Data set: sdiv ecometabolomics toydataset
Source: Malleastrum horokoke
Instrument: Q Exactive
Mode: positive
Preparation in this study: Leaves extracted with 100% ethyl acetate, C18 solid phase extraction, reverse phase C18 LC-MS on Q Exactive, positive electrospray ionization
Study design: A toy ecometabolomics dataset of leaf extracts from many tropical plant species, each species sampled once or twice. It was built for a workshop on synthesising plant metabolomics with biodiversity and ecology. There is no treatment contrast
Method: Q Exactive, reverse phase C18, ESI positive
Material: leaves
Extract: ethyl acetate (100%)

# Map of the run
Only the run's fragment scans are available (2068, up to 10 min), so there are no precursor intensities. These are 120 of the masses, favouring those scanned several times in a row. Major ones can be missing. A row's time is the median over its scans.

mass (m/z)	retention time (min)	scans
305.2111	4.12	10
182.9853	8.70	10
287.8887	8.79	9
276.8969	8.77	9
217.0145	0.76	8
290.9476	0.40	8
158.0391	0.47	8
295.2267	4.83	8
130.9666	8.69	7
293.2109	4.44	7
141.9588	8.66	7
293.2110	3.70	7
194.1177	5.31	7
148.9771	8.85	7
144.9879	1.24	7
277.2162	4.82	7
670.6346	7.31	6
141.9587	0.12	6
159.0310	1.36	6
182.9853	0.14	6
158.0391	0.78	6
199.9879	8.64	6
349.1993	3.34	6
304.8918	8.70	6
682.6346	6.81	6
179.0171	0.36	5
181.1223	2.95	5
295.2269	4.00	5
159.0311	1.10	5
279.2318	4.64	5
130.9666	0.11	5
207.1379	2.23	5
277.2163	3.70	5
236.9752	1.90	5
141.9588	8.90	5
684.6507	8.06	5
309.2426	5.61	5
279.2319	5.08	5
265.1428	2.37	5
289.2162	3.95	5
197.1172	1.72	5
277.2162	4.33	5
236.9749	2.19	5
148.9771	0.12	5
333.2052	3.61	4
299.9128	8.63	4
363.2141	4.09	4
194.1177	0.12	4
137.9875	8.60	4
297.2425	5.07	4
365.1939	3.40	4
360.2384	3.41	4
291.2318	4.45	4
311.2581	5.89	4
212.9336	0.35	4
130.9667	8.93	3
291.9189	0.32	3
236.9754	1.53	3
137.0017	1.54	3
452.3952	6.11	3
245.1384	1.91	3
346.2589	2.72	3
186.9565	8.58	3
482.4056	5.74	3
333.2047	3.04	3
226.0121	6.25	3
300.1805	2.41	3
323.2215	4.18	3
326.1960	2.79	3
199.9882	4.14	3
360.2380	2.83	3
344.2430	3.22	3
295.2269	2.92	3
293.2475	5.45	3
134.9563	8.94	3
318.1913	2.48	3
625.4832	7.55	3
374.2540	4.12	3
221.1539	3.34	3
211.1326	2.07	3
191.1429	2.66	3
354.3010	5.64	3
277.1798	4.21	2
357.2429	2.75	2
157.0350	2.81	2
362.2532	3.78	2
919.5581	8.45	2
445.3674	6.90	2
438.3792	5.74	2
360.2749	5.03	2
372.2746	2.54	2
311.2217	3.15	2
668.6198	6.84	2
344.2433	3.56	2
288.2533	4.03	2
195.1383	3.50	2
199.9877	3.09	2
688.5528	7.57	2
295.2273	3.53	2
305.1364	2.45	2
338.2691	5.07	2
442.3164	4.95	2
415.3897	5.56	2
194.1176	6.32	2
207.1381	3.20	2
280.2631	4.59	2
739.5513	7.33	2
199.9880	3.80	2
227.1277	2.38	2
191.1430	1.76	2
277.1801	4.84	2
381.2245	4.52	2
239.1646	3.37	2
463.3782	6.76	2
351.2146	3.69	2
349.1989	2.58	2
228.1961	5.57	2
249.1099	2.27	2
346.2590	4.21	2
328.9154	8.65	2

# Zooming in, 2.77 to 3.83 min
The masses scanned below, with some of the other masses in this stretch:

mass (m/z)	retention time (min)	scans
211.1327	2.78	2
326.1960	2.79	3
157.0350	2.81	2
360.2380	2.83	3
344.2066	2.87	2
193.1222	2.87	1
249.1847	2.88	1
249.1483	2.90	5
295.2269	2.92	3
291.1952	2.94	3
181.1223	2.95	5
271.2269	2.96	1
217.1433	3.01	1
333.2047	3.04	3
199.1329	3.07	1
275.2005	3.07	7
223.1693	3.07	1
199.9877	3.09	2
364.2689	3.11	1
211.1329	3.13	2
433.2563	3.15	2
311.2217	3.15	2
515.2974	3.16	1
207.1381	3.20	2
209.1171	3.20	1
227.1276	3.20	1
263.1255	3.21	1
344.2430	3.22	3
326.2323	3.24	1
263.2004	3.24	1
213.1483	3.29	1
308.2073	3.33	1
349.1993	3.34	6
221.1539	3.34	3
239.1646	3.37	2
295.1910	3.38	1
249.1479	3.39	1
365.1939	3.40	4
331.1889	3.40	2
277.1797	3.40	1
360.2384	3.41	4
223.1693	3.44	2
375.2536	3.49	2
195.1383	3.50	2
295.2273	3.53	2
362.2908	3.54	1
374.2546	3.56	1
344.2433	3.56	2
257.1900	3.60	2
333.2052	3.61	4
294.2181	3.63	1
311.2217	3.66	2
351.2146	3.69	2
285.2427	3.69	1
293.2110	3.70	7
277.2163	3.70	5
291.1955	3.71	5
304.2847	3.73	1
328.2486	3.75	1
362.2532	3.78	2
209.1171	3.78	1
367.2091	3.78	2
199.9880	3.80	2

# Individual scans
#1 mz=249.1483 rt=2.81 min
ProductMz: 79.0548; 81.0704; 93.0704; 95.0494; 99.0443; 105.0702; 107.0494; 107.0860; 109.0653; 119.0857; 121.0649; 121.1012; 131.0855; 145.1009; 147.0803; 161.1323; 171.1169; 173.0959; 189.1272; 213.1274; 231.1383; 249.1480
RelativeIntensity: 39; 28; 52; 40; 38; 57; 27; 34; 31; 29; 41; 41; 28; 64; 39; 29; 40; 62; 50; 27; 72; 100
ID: Ion C15H21O3+, likely [M+H]+ of C15H20O3; structure open. Confidence 0.93.
Peak assignments:
- 79.0548 C6H7+
- 81.0704 C6H9+
- 93.0704 C7H9+
- 95.0494 C6H7O+
- 99.0443 C5H7O2+
- 105.0702 C8H9+
- 107.0494 C7H7O+
- 107.0860 C8H11+
- 109.0653 C7H9O+
- 119.0857 C9H11+
- 121.0649 C8H9O+
- 121.1012 C9H13+
- 131.0855 C10H11+
- 145.1009 C11H13+
- 147.0803 C10H11O+
- 161.1323 C12H17+
- 171.1169 C13H15+
- 173.0959 C12H13O+
- 189.1272 C13H17O+
- 213.1274 C15H17O+
- 231.1383 C15H19O2+
- 249.1480 C15H21O3+ (precursor)

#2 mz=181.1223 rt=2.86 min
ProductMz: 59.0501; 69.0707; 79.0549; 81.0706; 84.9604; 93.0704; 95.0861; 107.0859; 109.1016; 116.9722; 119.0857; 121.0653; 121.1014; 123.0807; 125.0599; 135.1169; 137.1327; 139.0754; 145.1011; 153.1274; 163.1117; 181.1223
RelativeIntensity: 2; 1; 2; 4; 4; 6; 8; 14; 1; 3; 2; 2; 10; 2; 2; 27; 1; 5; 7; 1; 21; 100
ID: [M+H]+, C11H16O2, CC1(C)CCCC2(C)OC(=O)C=C12, Dihydroactinidiolide [level 2]. Belongs to Organoheterocyclic compounds / Benzofurans.
Peak assignments:
- 59.0501 C3H7O+
- 69.0707 C5H9+
- 79.0549 C6H7+
- 81.0706 C6H9+
- 93.0704 C7H9+
- 95.0861 C7H11+
- 107.0859 C8H11+
- 109.1016 C8H13+
- 119.0857 C9H11+
- 121.0653 C8H9O+
- 121.1014 C9H13+
- 123.0807 C8H11O+
- 125.0599 C7H9O2+
- 135.1169 C10H15+
- 137.1327 C10H17+
- 139.0754 C8H11O2+
- 145.1011 C11H13+
- 153.1274 C10H17O+
- 163.1117 C11H15O+
- 181.1223 C11H17O2+ (precursor)

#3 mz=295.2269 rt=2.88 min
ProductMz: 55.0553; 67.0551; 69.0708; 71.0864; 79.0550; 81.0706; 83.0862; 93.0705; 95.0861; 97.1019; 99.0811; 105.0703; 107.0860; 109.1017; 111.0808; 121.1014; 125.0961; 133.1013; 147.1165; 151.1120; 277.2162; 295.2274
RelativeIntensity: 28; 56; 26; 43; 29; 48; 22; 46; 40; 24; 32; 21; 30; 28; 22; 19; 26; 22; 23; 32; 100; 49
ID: The ion is C18H31O3+. Confidence 1.00.
Peak assignments:
- 55.0553 C4H7+
- 67.0551 C5H7+
- 69.0708 C5H9+
- 71.0864 C5H11+
- 79.0550 C6H7+
- 81.0706 C6H9+
- 83.0862 C6H11+
- 93.0705 C7H9+
- 95.0861 C7H11+
- 97.1019 C7H13+
- 99.0811 C6H11O+
- 105.0703 C8H9+
- 107.0860 C8H11+
- 109.1017 C8H13+
- 111.0808 C7H11O+
- 121.1014 C9H13+
- 125.0961 C8H13O+
- 133.1013 C10H13+
- 147.1165 C11H15+
- 151.1120 C10H15O+
- 277.2162 C18H29O2+
- 295.2274 C18H31O3+ (precursor)

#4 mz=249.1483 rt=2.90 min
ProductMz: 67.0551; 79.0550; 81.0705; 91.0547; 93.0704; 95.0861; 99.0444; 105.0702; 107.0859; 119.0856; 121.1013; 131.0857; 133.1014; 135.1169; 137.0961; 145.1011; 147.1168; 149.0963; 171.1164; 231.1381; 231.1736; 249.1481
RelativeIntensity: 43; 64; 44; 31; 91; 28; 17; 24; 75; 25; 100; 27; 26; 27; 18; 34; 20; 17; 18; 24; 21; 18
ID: The ion is C15H21O3+. Confidence 1.00.
Peak assignments:
- 67.0551 C5H7+
- 79.0550 C6H7+
- 81.0705 C6H9+
- 91.0547 C7H7+
- 93.0704 C7H9+
- 95.0861 C7H11+
- 99.0444 C5H7O2+
- 105.0702 C8H9+
- 107.0859 C8H11+
- 119.0856 C9H11+
- 121.1013 C9H13+
- 131.0857 C10H11+
- 133.1014 C10H13+
- 135.1169 C10H15+
- 137.0961 C9H13O+
- 145.1011 C11H13+
- 147.1168 C11H15+
- 149.0963 C10H13O+
- 171.1164 C13H15+
- 231.1381 C15H19O2+
- 249.1481 C15H21O3+ (precursor)

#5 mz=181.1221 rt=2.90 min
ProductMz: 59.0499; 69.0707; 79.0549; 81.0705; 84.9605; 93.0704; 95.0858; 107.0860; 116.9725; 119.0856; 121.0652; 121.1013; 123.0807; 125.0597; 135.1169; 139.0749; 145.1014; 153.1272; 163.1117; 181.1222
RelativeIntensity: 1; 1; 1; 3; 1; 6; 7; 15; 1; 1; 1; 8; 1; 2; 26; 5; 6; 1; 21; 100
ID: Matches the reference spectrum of Dihydroactinidiolide. Formula C11H16O2, ion [M+H]+, structure C1(=O)C=C2C(C)(C)CCCC2(C)O1. Belongs to Organoheterocyclic compounds / Benzofurans.
Peak assignments:
- 59.0499 C3H7O+
- 69.0707 C5H9+
- 81.0705 C6H9+
- 93.0704 C7H9+
- 95.0858 C7H11+
- 107.0860 C8H11+
- 119.0856 C9H11+
- 121.1013 C9H13+
- 123.0807 C8H11O+
- 125.0597 C7H9O2+
- 135.1169 C10H15+
- 139.0749 C8H11O2+
- 145.1014 C11H13+
- 153.1272 C10H17O+
- 163.1117 C11H15O+
- 181.1222 C11H17O2+ (precursor)

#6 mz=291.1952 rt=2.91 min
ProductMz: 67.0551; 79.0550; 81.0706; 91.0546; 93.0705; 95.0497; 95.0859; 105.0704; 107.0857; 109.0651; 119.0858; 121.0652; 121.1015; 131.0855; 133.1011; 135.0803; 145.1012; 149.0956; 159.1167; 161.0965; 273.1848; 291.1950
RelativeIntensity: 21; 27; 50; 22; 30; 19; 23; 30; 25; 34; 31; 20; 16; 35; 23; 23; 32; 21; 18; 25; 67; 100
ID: The ion is C18H27O3+. Confidence 1.00.
Peak assignments:
- 67.0551 C5H7+
- 79.0550 C6H7+
- 81.0706 C6H9+
- 91.0546 C7H7+
- 93.0705 C7H9+
- 95.0497 C6H7O+
- 95.0859 C7H11+
- 105.0704 C8H9+
- 107.0857 C8H11+
- 109.0651 C7H9O+
- 119.0858 C9H11+
- 121.0652 C8H9O+
- 121.1015 C9H13+
- 131.0855 C10H11+
- 133.1011 C10H13+
- 135.0803 C9H11O+
- 145.1012 C11H13+
- 159.1167 C12H15+
- 161.0965 C11H13O+
- 273.1848 C18H25O2+
- 291.1950 C18H27O3+ (precursor)

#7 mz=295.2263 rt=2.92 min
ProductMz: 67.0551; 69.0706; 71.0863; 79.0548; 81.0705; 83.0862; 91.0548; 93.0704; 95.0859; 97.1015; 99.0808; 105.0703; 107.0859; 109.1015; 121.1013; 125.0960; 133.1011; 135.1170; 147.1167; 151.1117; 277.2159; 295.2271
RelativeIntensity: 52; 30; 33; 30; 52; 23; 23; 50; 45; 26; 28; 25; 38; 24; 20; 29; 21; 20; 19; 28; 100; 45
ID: The ion is C18H31O3+. Confidence 1.00.
Peak assignments:
- 67.0551 C5H7+
- 69.0706 C5H9+
- 71.0863 C5H11+
- 79.0548 C6H7+
- 81.0705 C6H9+
- 83.0862 C6H11+
- 91.0548 C7H7+
- 93.0704 C7H9+
- 95.0859 C7H11+
- 97.1015 C7H13+
- 99.0808 C6H11O+
- 105.0703 C8H9+
- 107.0859 C8H11+
- 109.1015 C8H13+
- 121.1013 C9H13+
- 125.0960 C8H13O+
- 133.1011 C10H13+
- 135.1170 C10H15+
- 147.1167 C11H15+
- 151.1117 C10H15O+
- 277.2159 C18H29O2+
- 295.2271 C18H31O3+ (precursor)

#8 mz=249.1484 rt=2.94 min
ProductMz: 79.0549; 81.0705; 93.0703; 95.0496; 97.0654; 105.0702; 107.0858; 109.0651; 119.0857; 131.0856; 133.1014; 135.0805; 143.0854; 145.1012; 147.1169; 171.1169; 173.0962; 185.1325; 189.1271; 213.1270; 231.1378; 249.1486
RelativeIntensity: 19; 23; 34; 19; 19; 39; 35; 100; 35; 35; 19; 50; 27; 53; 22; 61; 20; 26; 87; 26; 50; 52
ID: The ion is C15H21O3+. Confidence 1.00.
Peak assignments:
- 79.0549 C6H7+
- 81.0705 C6H9+
- 93.0703 C7H9+
- 95.0496 C6H7O+
- 97.0654 C6H9O+
- 105.0702 C8H9+
- 107.0858 C8H11+
- 109.0651 C7H9O+
- 119.0857 C9H11+
- 131.0856 C10H11+
- 133.1014 C10H13+
- 135.0805 C9H11O+
- 143.0854 C11H11+
- 145.1012 C11H13+
- 147.1169 C11H15+
- 171.1169 C13H15+
- 173.0962 C12H13O+
- 185.1325 C14H17+
- 189.1271 C13H17O+
- 231.1378 C15H19O2+
- 249.1486 C15H21O3+ (precursor)

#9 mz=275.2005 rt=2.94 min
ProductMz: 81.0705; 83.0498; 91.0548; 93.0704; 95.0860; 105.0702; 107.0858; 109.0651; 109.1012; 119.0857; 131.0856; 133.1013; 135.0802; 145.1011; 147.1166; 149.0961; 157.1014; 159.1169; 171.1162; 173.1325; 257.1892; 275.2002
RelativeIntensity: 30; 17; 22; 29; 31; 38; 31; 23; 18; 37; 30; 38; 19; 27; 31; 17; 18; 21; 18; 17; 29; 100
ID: The ion is C18H27O2+. Confidence 1.00. Likely class: Fatty Acyls.
Peak assignments:
- 81.0705 C6H9+
- 83.0498 C5H7O+
- 91.0548 C7H7+
- 93.0704 C7H9+
- 95.0860 C7H11+
- 105.0702 C8H9+
- 107.0858 C8H11+
- 109.0651 C7H9O+
- 109.1012 C8H13+
- 119.0857 C9H11+
- 131.0856 C10H11+
- 133.1013 C10H13+
- 135.0802 C9H11O+
- 145.1011 C11H13+
- 147.1166 C11H15+
- 149.0961 C10H13O+
- 157.1014 C12H13+
- 159.1169 C12H15+
- 173.1325 C13H17+
- 275.2002 C18H27O2+ (precursor)

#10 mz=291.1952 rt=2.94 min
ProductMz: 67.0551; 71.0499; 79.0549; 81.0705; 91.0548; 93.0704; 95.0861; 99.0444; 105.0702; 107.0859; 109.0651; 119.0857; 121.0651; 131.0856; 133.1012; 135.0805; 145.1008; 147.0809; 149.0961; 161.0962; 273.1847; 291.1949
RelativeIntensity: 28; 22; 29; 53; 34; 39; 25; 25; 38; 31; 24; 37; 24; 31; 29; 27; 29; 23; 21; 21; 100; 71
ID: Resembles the [M+H-H2O]+ spectrum of Prostaglandin A1 (CCCCCC(O)C=CC1C=CC(=O)C1CCCCCCC(=O)O, m/z 319.2268); the precursor differs by -C2H4. 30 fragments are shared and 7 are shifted. Ion formula C18H27O3+. The link is tentative.
Peak assignments:
- 67.0551 C5H7+
- 79.0549 C6H7+
- 81.0705 C6H9+
- 91.0548 C7H7+
- 93.0704 C7H9+
- 95.0861 C7H11+
- 105.0702 C8H9+
- 107.0859 C8H11+
- 109.0651 C7H9O+
- 119.0857 C9H11+
- 121.0651 C8H9O+
- 131.0856 C10H11+
- 133.1012 C10H13+
- 135.0805 C9H11O+
- 145.1008 C11H13+
- 147.0809 C10H11O+
- 161.0962 C11H13O+
- 273.1847 C18H25O2+
- 291.1949 C18H27O3+ (precursor)

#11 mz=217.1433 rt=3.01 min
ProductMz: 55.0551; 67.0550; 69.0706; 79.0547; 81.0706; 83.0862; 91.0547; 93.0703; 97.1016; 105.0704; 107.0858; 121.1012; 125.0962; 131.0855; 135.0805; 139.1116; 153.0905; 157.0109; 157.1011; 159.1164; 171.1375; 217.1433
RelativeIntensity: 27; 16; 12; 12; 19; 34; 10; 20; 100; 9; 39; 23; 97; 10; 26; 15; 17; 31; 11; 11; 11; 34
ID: Ion C11H21O4+, likely [M+H]+ of C11H20O4; structure open. Confidence 0.95.
Peak assignments:
- 55.0551 C4H7+
- 67.0550 C5H7+
- 69.0706 C5H9+
- 79.0547 C6H7+
- 81.0706 C6H9+
- 83.0862 C6H11+
- 91.0547 C7H7+
- 93.0703 C7H9+
- 97.1016 C7H13+
- 105.0704 C8H9+
- 107.0858 C8H11+
- 121.1012 C9H13+
- 125.0962 C8H13O+
- 131.0855 C10H11+
- 135.0805 C9H11O+
- 139.1116 C9H15O+
- 153.0905 C9H13O2+
- 217.1433 C11H21O4+ (precursor)
Candidates for C11H20O4 [M+H]+, with the chance of each:
- Dimethyl azelate, COC(=O)CCCCCCCC(=O)OC: 16%
- azelaic acid monoethyl ester, CCOC(=O)CCCCCCCC(=O)O: 7%
- 10-Methoxy-10-oxodecanoic acid, COC(=O)CCCCCCCCC(=O)O: 6%
- something else: 71%

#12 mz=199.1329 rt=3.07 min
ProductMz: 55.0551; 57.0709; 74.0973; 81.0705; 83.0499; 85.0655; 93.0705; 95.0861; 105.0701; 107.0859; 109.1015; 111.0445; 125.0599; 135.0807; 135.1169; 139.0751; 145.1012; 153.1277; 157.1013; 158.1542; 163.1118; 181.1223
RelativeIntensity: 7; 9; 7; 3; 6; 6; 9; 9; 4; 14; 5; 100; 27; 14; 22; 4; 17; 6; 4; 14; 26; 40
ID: The ion is C11H19O3+. Confidence 1.00.
Peak assignments:
- 55.0551 C4H7+
- 57.0709 C4H9+
- 83.0499 C5H7O+
- 85.0655 C5H9O+
- 93.0705 C7H9+
- 95.0861 C7H11+
- 107.0859 C8H11+
- 109.1015 C8H13+
- 111.0445 C6H7O2+
- 125.0599 C7H9O2+
- 135.0807 C9H11O+
- 135.1169 C10H15+
- 145.1012 C11H13+
- 153.1277 C10H17O+
- 163.1118 C11H15O+
- 181.1223 C11H17O2+

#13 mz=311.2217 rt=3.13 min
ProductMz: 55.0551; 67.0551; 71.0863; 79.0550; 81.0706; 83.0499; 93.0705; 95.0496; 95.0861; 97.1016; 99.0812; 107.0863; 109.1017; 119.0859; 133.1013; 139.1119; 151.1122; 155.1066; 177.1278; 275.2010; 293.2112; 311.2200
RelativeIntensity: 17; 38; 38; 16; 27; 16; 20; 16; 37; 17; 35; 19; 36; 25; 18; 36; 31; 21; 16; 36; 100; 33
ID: The ion is C18H31O4+. Confidence 1.00.
Peak assignments:
- 55.0551 C4H7+
- 67.0551 C5H7+
- 71.0863 C5H11+
- 79.0550 C6H7+
- 81.0706 C6H9+
- 83.0499 C5H7O+
- 93.0705 C7H9+
- 95.0496 C6H7O+
- 95.0861 C7H11+
- 97.1016 C7H13+
- 99.0812 C6H11O+
- 107.0863 C8H11+
- 109.1017 C8H13+
- 119.0859 C9H11+
- 133.1013 C10H13+
- 139.1119 C9H15O+
- 151.1122 C10H15O+
- 155.1066 C9H15O2+
- 177.1278 C12H17O+
- 275.2010 C18H27O2+
- 293.2112 C18H29O3+
- 311.2200 C18H31O4+ (precursor)

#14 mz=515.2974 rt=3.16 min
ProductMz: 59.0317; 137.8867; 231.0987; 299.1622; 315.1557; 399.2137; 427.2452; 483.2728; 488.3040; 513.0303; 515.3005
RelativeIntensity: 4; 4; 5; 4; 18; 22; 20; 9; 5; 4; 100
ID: Losses from the precursor: CH4O to 483.2728. Candidate ion formulas, none certain: C25H43N2O9+ 0.13. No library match.

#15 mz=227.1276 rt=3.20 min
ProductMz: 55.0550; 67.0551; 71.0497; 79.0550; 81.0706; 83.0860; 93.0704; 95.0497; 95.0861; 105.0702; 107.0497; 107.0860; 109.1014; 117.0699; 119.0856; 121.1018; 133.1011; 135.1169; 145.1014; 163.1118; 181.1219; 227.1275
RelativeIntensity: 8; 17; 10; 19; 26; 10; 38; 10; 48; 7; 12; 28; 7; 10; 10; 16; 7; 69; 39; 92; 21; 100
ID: The ion is C12H19O4+. Confidence 1.00.
Peak assignments:
- 55.0550 C4H7+
- 67.0551 C5H7+
- 71.0497 C4H7O+
- 79.0550 C6H7+
- 81.0706 C6H9+
- 83.0860 C6H11+
- 93.0704 C7H9+
- 95.0497 C6H7O+
- 95.0861 C7H11+
- 105.0702 C8H9+
- 107.0497 C7H7O+
- 107.0860 C8H11+
- 109.1014 C8H13+
- 117.0699 C9H9+
- 119.0856 C9H11+
- 121.1018 C9H13+
- 133.1011 C10H13+
- 135.1169 C10H15+
- 145.1014 C11H13+
- 163.1118 C11H15O+
- 181.1219 C11H17O2+
- 227.1275 C12H19O4+ (precursor)

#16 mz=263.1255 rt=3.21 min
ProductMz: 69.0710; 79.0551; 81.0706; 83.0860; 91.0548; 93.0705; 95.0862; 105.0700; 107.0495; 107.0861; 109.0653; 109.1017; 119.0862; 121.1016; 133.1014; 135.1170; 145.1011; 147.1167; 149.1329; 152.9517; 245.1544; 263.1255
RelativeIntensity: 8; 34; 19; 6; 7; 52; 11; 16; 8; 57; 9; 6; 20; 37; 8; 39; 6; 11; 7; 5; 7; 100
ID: Best ion formula, uncertain: C13H20NaO4+. Another ion of the same compound would help confirm this. Confidence 0.89.
Peak assignments:
- 69.0710 C5H9+
- 79.0551 C6H7+
- 81.0706 C6H9+
- 83.0860 C6H11+
- 91.0548 C7H7+
- 93.0705 C7H9+
- 95.0862 C7H11+
- 105.0700 C8H9+
- 107.0495 C7H7O+
- 107.0861 C8H11+
- 109.0653 C7H9O+
- 109.1017 C8H13+
- 119.0862 C9H11+
- 121.1016 C9H13+
- 133.1014 C10H13+
- 135.1170 C10H15+
- 145.1011 C11H13+
- 147.1167 C11H15+
- 149.1329 C11H17+
- 263.1255 C13H20NaO4+ (precursor)

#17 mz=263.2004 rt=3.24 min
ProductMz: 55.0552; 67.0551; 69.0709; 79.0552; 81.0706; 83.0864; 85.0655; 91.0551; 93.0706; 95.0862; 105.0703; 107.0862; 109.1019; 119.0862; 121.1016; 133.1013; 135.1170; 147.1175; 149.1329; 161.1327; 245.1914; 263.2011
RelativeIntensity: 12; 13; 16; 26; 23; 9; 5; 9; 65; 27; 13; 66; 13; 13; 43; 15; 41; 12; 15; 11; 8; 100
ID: A weak lead: FA 17:3;O, C17H28O3, [M+H-H2O]+. Confidence 0.56.
Peak assignments:
- 55.0552 C4H7+
- 67.0551 C5H7+
- 69.0709 C5H9+
- 79.0552 C6H7+
- 81.0706 C6H9+
- 83.0864 C6H11+
- 85.0655 C5H9O+
- 91.0551 C7H7+
- 93.0706 C7H9+
- 95.0862 C7H11+
- 105.0703 C8H9+
- 107.0862 C8H11+
- 109.1019 C8H13+
- 119.0862 C9H11+
- 121.1016 C9H13+
- 133.1013 C10H13+
- 135.1170 C10H15+
- 147.1175 C11H15+
- 149.1329 C11H17+
- 161.1327 C12H17+
- 245.1914 C17H25O+
- 263.2011 C17H27O2+ (precursor)

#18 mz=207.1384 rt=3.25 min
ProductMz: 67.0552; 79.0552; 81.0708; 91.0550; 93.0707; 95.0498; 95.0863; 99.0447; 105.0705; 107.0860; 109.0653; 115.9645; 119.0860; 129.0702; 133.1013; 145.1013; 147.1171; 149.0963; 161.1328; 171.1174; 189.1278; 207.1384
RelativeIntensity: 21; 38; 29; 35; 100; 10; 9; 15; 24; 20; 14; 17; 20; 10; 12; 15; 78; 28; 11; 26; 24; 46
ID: The ion is C13H19O2+. Confidence 1.00.
Peak assignments:
- 67.0552 C5H7+
- 79.0552 C6H7+
- 81.0708 C6H9+
- 91.0550 C7H7+
- 93.0707 C7H9+
- 95.0498 C6H7O+
- 95.0863 C7H11+
- 99.0447 C5H7O2+
- 105.0705 C8H9+
- 107.0860 C8H11+
- 109.0653 C7H9O+
- 119.0860 C9H11+
- 129.0702 C10H9+
- 133.1013 C10H13+
- 145.1013 C11H13+
- 147.1171 C11H15+
- 149.0963 C10H13O+
- 161.1328 C12H17+
- 171.1174 C13H15+
- 189.1278 C13H17O+
- 207.1384 C13H19O2+ (precursor)

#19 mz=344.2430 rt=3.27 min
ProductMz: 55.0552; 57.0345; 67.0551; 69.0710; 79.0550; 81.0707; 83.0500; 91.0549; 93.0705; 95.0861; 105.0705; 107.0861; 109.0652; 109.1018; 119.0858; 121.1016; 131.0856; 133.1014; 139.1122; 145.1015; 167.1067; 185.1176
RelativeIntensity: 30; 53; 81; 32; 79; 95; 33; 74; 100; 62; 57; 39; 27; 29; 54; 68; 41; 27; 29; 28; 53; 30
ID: Ion C18H34NO5+, likely [M+NH4]+ of C18H30O5; structure open. Confidence 0.97.
Peak assignments:
- 55.0552 C4H7+
- 57.0345 C3H5O+
- 67.0551 C5H7+
- 69.0710 C5H9+
- 79.0550 C6H7+
- 81.0707 C6H9+
- 83.0500 C5H7O+
- 91.0549 C7H7+
- 93.0705 C7H9+
- 95.0861 C7H11+
- 105.0705 C8H9+
- 107.0861 C8H11+
- 109.0652 C7H9O+
- 109.1018 C8H13+
- 119.0858 C9H11+
- 121.1016 C9H13+
- 131.0856 C10H11+
- 133.1014 C10H13+
- 139.1122 C9H15O+
- 145.1015 C11H13+
- 167.1067 C10H15O2+
- 185.1176 C10H17O3+

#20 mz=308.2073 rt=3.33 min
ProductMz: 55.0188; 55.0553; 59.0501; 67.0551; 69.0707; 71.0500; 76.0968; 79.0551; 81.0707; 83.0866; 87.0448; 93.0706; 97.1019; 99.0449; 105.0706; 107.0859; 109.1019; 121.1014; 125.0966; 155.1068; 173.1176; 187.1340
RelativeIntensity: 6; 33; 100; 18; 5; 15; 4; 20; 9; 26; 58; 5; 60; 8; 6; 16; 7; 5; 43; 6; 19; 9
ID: Candidate ion formulas, none certain: C14H30NO6+ 0.74. The first would be C14H26O6 as [M+NH4]+. If C14H30NO6+: assigned ions: 187.1340 C10H19O3+, 173.1176 C9H17O3+, 155.1068 C9H15O2+, 125.0966 C8H13O+, 121.1014 C9H13+, 109.1019 C8H13+, 107.0859 C8H11+, 105.0706 C8H9+, 99.0449 C5H7O2+, 97.1019 C7H13+, 93.0706 C7H9+, 87.0448 C4H7O2+, 83.0866 C6H11+, 81.0707 C6H9+, 79.0551 C6H7+, 71.0500 C4H7O+, 69.0707 C5H9+, 67.0551 C5H7+, 59.0501 C3H7O+, 55.0553 C4H7+, 55.0188 C3H3O+. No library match.

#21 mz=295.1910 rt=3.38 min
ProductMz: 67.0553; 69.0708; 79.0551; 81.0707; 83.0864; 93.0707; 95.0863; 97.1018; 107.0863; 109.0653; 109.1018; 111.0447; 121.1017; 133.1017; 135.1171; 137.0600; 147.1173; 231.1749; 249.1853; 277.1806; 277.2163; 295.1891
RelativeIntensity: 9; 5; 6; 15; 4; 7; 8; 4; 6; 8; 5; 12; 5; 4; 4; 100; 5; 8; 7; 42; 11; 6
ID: Ion C17H27O4+, likely [M+H]+ of C17H26O4; structure open. Confidence 0.82.
Peak assignments:
- 67.0553 C5H7+
- 69.0708 C5H9+
- 79.0551 C6H7+
- 81.0707 C6H9+
- 83.0864 C6H11+
- 93.0707 C7H9+
- 95.0863 C7H11+
- 97.1018 C7H13+
- 107.0863 C8H11+
- 109.0653 C7H9O+
- 109.1018 C8H13+
- 111.0447 C6H7O2+
- 121.1017 C9H13+
- 133.1017 C10H13+
- 135.1171 C10H15+
- 137.0600 C8H9O2+
- 147.1173 C11H15+
- 231.1749 C16H23O+
- 249.1853 C16H25O2+
- 277.1806 C17H25O3+
- 295.1891 C17H27O4+ (precursor)

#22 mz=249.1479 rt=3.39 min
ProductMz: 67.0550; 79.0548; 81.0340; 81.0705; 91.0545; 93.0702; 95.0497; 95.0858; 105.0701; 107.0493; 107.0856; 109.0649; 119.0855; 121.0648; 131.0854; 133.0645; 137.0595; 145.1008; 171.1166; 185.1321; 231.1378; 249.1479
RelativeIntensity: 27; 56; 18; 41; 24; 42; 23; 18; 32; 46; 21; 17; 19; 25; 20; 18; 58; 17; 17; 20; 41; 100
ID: The ion is C15H21O3+. Confidence 1.00.
Peak assignments:
- 67.0550 C5H7+
- 79.0548 C6H7+
- 81.0340 C5H5O+
- 81.0705 C6H9+
- 91.0545 C7H7+
- 93.0702 C7H9+
- 95.0497 C6H7O+
- 95.0858 C7H11+
- 105.0701 C8H9+
- 107.0493 C7H7O+
- 107.0856 C8H11+
- 109.0649 C7H9O+
- 119.0855 C9H11+
- 121.0648 C8H9O+
- 131.0854 C10H11+
- 133.0645 C9H9O+
- 137.0595 C8H9O2+
- 145.1008 C11H13+
- 171.1166 C13H15+
- 185.1321 C14H17+
- 231.1378 C15H19O2+
- 249.1479 C15H21O3+ (precursor)

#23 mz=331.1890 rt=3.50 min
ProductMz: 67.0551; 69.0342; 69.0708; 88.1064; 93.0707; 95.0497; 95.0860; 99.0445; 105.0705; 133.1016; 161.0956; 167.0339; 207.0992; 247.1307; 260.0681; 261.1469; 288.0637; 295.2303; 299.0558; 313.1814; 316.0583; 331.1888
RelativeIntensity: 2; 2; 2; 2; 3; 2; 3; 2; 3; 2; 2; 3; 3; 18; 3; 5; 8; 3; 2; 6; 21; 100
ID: Fragments with one fitting formula: 133.1016 C10H13+, 105.0705 C8H9+, 99.0445 C5H7O2+, 95.0860 C7H11+, 95.0497 C6H7O+, 93.0707 C7H9+, 69.0708 C5H9+, 69.0342 C4H5O+, 67.0551 C5H7+. No confident formula. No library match.

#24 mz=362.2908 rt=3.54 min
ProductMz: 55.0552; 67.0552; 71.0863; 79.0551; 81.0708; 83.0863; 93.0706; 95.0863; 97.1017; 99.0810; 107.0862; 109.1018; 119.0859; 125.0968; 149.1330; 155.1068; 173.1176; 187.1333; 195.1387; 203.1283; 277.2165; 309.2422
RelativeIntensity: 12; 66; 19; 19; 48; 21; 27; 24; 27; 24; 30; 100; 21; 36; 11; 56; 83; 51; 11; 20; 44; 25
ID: Ion C19H40NO5+, likely [M+NH4]+ of C19H36O5; structure open. Confidence 0.98. Likely class: Fatty Acyls.
Peak assignments:
- 55.0552 C4H7+
- 67.0552 C5H7+
- 71.0863 C5H11+
- 79.0551 C6H7+
- 81.0708 C6H9+
- 83.0863 C6H11+
- 93.0706 C7H9+
- 95.0863 C7H11+
- 97.1017 C7H13+
- 99.0810 C6H11O+
- 107.0862 C8H11+
- 109.1018 C8H13+
- 119.0859 C9H11+
- 125.0968 C8H13O+
- 149.1330 C11H17+
- 155.1068 C9H15O2+
- 173.1176 C9H17O3+
- 187.1333 C10H19O3+
- 195.1387 C12H19O2+
- 203.1283 C10H19O4+
- 277.2165 C18H29O2+
- 309.2422 C19H33O3+

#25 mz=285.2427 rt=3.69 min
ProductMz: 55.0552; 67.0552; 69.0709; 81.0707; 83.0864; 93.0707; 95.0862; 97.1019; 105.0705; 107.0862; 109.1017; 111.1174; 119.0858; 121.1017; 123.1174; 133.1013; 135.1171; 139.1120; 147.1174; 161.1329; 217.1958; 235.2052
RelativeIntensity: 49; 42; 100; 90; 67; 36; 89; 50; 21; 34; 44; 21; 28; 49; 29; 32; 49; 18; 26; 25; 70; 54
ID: The ion is C17H33O3+. Confidence 1.00. Likely class: Fatty Acyls.
Peak assignments:
- 55.0552 C4H7+
- 67.0552 C5H7+
- 69.0709 C5H9+
- 81.0707 C6H9+
- 83.0864 C6H11+
- 93.0707 C7H9+
- 95.0862 C7H11+
- 97.1019 C7H13+
- 105.0705 C8H9+
- 107.0862 C8H11+
- 109.1017 C8H13+
- 111.1174 C8H15+
- 119.0858 C9H11+
- 121.1017 C9H13+
- 123.1174 C9H15+
- 133.1013 C10H13+
- 135.1171 C10H15+
- 139.1120 C9H15O+
- 147.1174 C11H15+
- 217.1958 C16H25+
- 235.2052 C16H27O+

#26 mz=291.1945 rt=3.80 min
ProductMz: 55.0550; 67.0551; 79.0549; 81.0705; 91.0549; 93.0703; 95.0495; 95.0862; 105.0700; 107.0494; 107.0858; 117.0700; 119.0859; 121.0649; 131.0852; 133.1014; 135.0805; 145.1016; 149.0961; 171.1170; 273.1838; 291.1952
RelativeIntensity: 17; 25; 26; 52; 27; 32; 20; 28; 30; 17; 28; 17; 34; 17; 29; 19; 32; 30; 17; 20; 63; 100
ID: The ion is C18H27O3+. Confidence 1.00.
Peak assignments:
- 55.0550 C4H7+
- 67.0551 C5H7+
- 79.0549 C6H7+
- 81.0705 C6H9+
- 91.0549 C7H7+
- 93.0703 C7H9+
- 95.0495 C6H7O+
- 95.0862 C7H11+
- 105.0700 C8H9+
- 107.0494 C7H7O+
- 107.0858 C8H11+
- 117.0700 C9H9+
- 119.0859 C9H11+
- 121.0649 C8H9O+
- 131.0852 C10H11+
- 133.1014 C10H13+
- 135.0805 C9H11O+
- 145.1016 C11H13+
- 149.0961 C10H13O+
- 171.1170 C13H15+
- 291.1952 C18H27O3+ (precursor)

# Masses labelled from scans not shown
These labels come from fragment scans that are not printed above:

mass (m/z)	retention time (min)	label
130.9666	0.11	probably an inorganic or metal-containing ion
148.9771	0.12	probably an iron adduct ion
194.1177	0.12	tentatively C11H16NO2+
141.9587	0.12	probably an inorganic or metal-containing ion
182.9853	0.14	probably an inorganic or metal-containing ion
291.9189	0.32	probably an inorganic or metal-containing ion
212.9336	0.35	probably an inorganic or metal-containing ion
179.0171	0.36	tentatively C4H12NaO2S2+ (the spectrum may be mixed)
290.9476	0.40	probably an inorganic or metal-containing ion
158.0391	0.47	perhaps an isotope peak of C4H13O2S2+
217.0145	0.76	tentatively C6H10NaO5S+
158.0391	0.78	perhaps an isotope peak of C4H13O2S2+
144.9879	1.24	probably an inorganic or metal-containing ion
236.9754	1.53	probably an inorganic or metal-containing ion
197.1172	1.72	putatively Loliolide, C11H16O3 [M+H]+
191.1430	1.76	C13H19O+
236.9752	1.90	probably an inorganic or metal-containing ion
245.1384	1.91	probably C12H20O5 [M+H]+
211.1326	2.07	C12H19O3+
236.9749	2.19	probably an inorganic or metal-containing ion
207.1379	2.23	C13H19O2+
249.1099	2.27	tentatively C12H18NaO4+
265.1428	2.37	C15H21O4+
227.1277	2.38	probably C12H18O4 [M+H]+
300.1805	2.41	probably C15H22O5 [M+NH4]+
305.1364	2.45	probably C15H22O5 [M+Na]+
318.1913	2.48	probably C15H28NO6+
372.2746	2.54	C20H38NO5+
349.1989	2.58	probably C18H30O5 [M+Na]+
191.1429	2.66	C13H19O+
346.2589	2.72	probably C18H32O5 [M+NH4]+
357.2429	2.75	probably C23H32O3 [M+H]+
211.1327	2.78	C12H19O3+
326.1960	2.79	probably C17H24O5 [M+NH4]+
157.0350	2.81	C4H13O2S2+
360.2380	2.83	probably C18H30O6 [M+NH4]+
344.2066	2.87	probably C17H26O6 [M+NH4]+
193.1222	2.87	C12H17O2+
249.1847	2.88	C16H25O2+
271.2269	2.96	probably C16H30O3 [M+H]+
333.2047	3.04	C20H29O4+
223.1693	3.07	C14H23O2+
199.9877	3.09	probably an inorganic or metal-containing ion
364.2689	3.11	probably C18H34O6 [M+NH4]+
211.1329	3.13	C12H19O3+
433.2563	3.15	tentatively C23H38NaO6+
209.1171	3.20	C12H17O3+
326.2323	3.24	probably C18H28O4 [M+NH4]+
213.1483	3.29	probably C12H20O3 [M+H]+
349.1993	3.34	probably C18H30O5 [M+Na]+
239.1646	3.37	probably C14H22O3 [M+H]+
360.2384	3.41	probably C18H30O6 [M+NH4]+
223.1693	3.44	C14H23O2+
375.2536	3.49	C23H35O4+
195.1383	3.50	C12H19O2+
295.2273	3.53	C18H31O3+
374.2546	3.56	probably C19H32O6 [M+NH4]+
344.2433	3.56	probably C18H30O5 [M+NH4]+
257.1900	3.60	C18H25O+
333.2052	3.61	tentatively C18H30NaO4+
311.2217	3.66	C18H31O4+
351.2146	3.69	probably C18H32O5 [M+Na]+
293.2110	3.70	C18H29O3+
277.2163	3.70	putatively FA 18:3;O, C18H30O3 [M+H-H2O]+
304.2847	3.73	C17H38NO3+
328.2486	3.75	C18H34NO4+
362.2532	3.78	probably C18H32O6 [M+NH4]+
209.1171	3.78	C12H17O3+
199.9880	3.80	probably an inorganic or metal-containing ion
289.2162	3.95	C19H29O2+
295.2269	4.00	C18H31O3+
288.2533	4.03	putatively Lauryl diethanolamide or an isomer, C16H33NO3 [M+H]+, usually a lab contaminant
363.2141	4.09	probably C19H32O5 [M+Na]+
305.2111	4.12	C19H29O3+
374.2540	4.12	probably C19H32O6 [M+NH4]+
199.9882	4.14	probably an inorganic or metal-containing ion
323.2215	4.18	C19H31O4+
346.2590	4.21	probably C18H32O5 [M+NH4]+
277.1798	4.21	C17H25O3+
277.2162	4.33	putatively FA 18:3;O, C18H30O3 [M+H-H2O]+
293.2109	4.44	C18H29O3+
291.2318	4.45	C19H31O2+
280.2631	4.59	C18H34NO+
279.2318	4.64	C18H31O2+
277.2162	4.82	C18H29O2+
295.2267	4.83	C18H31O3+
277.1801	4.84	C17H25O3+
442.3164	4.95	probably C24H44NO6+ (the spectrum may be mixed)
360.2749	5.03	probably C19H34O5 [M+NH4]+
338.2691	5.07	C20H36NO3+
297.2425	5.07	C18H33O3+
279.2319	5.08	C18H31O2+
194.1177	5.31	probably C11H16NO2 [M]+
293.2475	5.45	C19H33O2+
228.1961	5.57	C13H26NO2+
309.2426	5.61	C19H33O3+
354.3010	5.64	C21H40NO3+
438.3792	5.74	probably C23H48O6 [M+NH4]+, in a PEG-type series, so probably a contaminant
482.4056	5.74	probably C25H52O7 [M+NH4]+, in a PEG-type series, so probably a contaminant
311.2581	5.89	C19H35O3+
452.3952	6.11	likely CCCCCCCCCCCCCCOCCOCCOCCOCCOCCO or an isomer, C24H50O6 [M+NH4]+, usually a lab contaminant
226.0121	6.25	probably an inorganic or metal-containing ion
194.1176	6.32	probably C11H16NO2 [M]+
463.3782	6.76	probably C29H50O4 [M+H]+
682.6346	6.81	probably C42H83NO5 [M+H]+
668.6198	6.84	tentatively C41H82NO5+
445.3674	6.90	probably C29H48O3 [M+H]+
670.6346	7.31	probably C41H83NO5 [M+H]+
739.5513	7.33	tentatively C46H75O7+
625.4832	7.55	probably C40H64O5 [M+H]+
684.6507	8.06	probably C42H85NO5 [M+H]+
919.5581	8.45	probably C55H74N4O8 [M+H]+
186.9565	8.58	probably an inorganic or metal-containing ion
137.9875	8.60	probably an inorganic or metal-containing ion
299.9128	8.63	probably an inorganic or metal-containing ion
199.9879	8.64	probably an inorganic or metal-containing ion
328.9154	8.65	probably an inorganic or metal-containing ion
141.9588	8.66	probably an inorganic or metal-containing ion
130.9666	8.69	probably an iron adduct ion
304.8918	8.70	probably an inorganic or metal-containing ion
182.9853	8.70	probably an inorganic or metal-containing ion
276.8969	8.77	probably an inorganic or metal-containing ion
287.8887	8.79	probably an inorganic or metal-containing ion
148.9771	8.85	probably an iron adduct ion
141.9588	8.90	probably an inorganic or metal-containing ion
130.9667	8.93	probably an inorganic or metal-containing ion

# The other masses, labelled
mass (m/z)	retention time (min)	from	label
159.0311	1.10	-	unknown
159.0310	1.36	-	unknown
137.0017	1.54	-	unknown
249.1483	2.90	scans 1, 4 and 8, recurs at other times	probably C15H20O3 [M+H]+ (perhaps background, or a peak's tail)
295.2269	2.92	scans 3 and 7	C18H31O3+
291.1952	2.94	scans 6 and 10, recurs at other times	C18H27O3+ (perhaps background, or a peak's tail)
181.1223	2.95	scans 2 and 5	putatively Dihydroactinidiolide, C11H16O2 [M+H]+
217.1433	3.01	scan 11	probably C11H20O4 [M+H]+
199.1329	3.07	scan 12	C11H19O3+
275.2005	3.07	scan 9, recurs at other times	C18H27O2+ (perhaps background, or a peak's tail)
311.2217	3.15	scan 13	C18H31O4+
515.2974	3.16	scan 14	unknown
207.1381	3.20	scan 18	C13H19O2+
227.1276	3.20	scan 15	C12H19O4+
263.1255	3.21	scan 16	tentatively C13H20NaO4+
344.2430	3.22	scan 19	probably C18H30O5 [M+NH4]+
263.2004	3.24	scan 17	tentatively FA 17:3;O, C17H28O3 [M+H-H2O]+
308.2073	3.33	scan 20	unknown
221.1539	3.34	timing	probably [M+H-H2O]+ of the molecule that gives 239.1646 (C14H22O3)
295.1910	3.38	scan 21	probably C17H26O4 [M+H]+
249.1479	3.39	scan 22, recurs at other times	C15H21O3+ (perhaps background, or a peak's tail)
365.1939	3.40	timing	probably [M+Na]+ of the molecule that gives 360.2384 (C18H30O6)
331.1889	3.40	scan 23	unknown
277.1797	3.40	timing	probably [M+H-H2O]+ of the molecule that gives 295.1910 (C17H26O4)
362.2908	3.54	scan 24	probably C19H36O5 [M+NH4]+
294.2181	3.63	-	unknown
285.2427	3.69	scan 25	C17H33O3+
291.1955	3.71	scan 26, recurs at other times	C18H27O3+ (perhaps background, or a peak's tail)
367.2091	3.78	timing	probably [M+Na]+ of the molecule that gives 362.2532 (C18H32O6)
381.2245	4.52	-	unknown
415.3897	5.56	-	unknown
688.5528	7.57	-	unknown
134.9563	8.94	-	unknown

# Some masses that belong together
- At 3.37 min, 2 masses probably come from one molecule, C14H22O3: 239.1646 [M+H]+ and 221.1539 [M+H-H2O]+.
- At 3.38 min, 2 masses probably come from one molecule, C17H26O4: 295.1910 [M+H]+ and 277.1797 [M+H-H2O]+.
- At 3.41 min, 2 masses probably come from one molecule, C18H30O6: 360.2384 [M+NH4]+ and 365.1939 [M+Na]+.
- At 3.78 min, 2 masses probably come from one molecule, C18H32O6: 362.2532 [M+NH4]+ and 367.2091 [M+Na]+.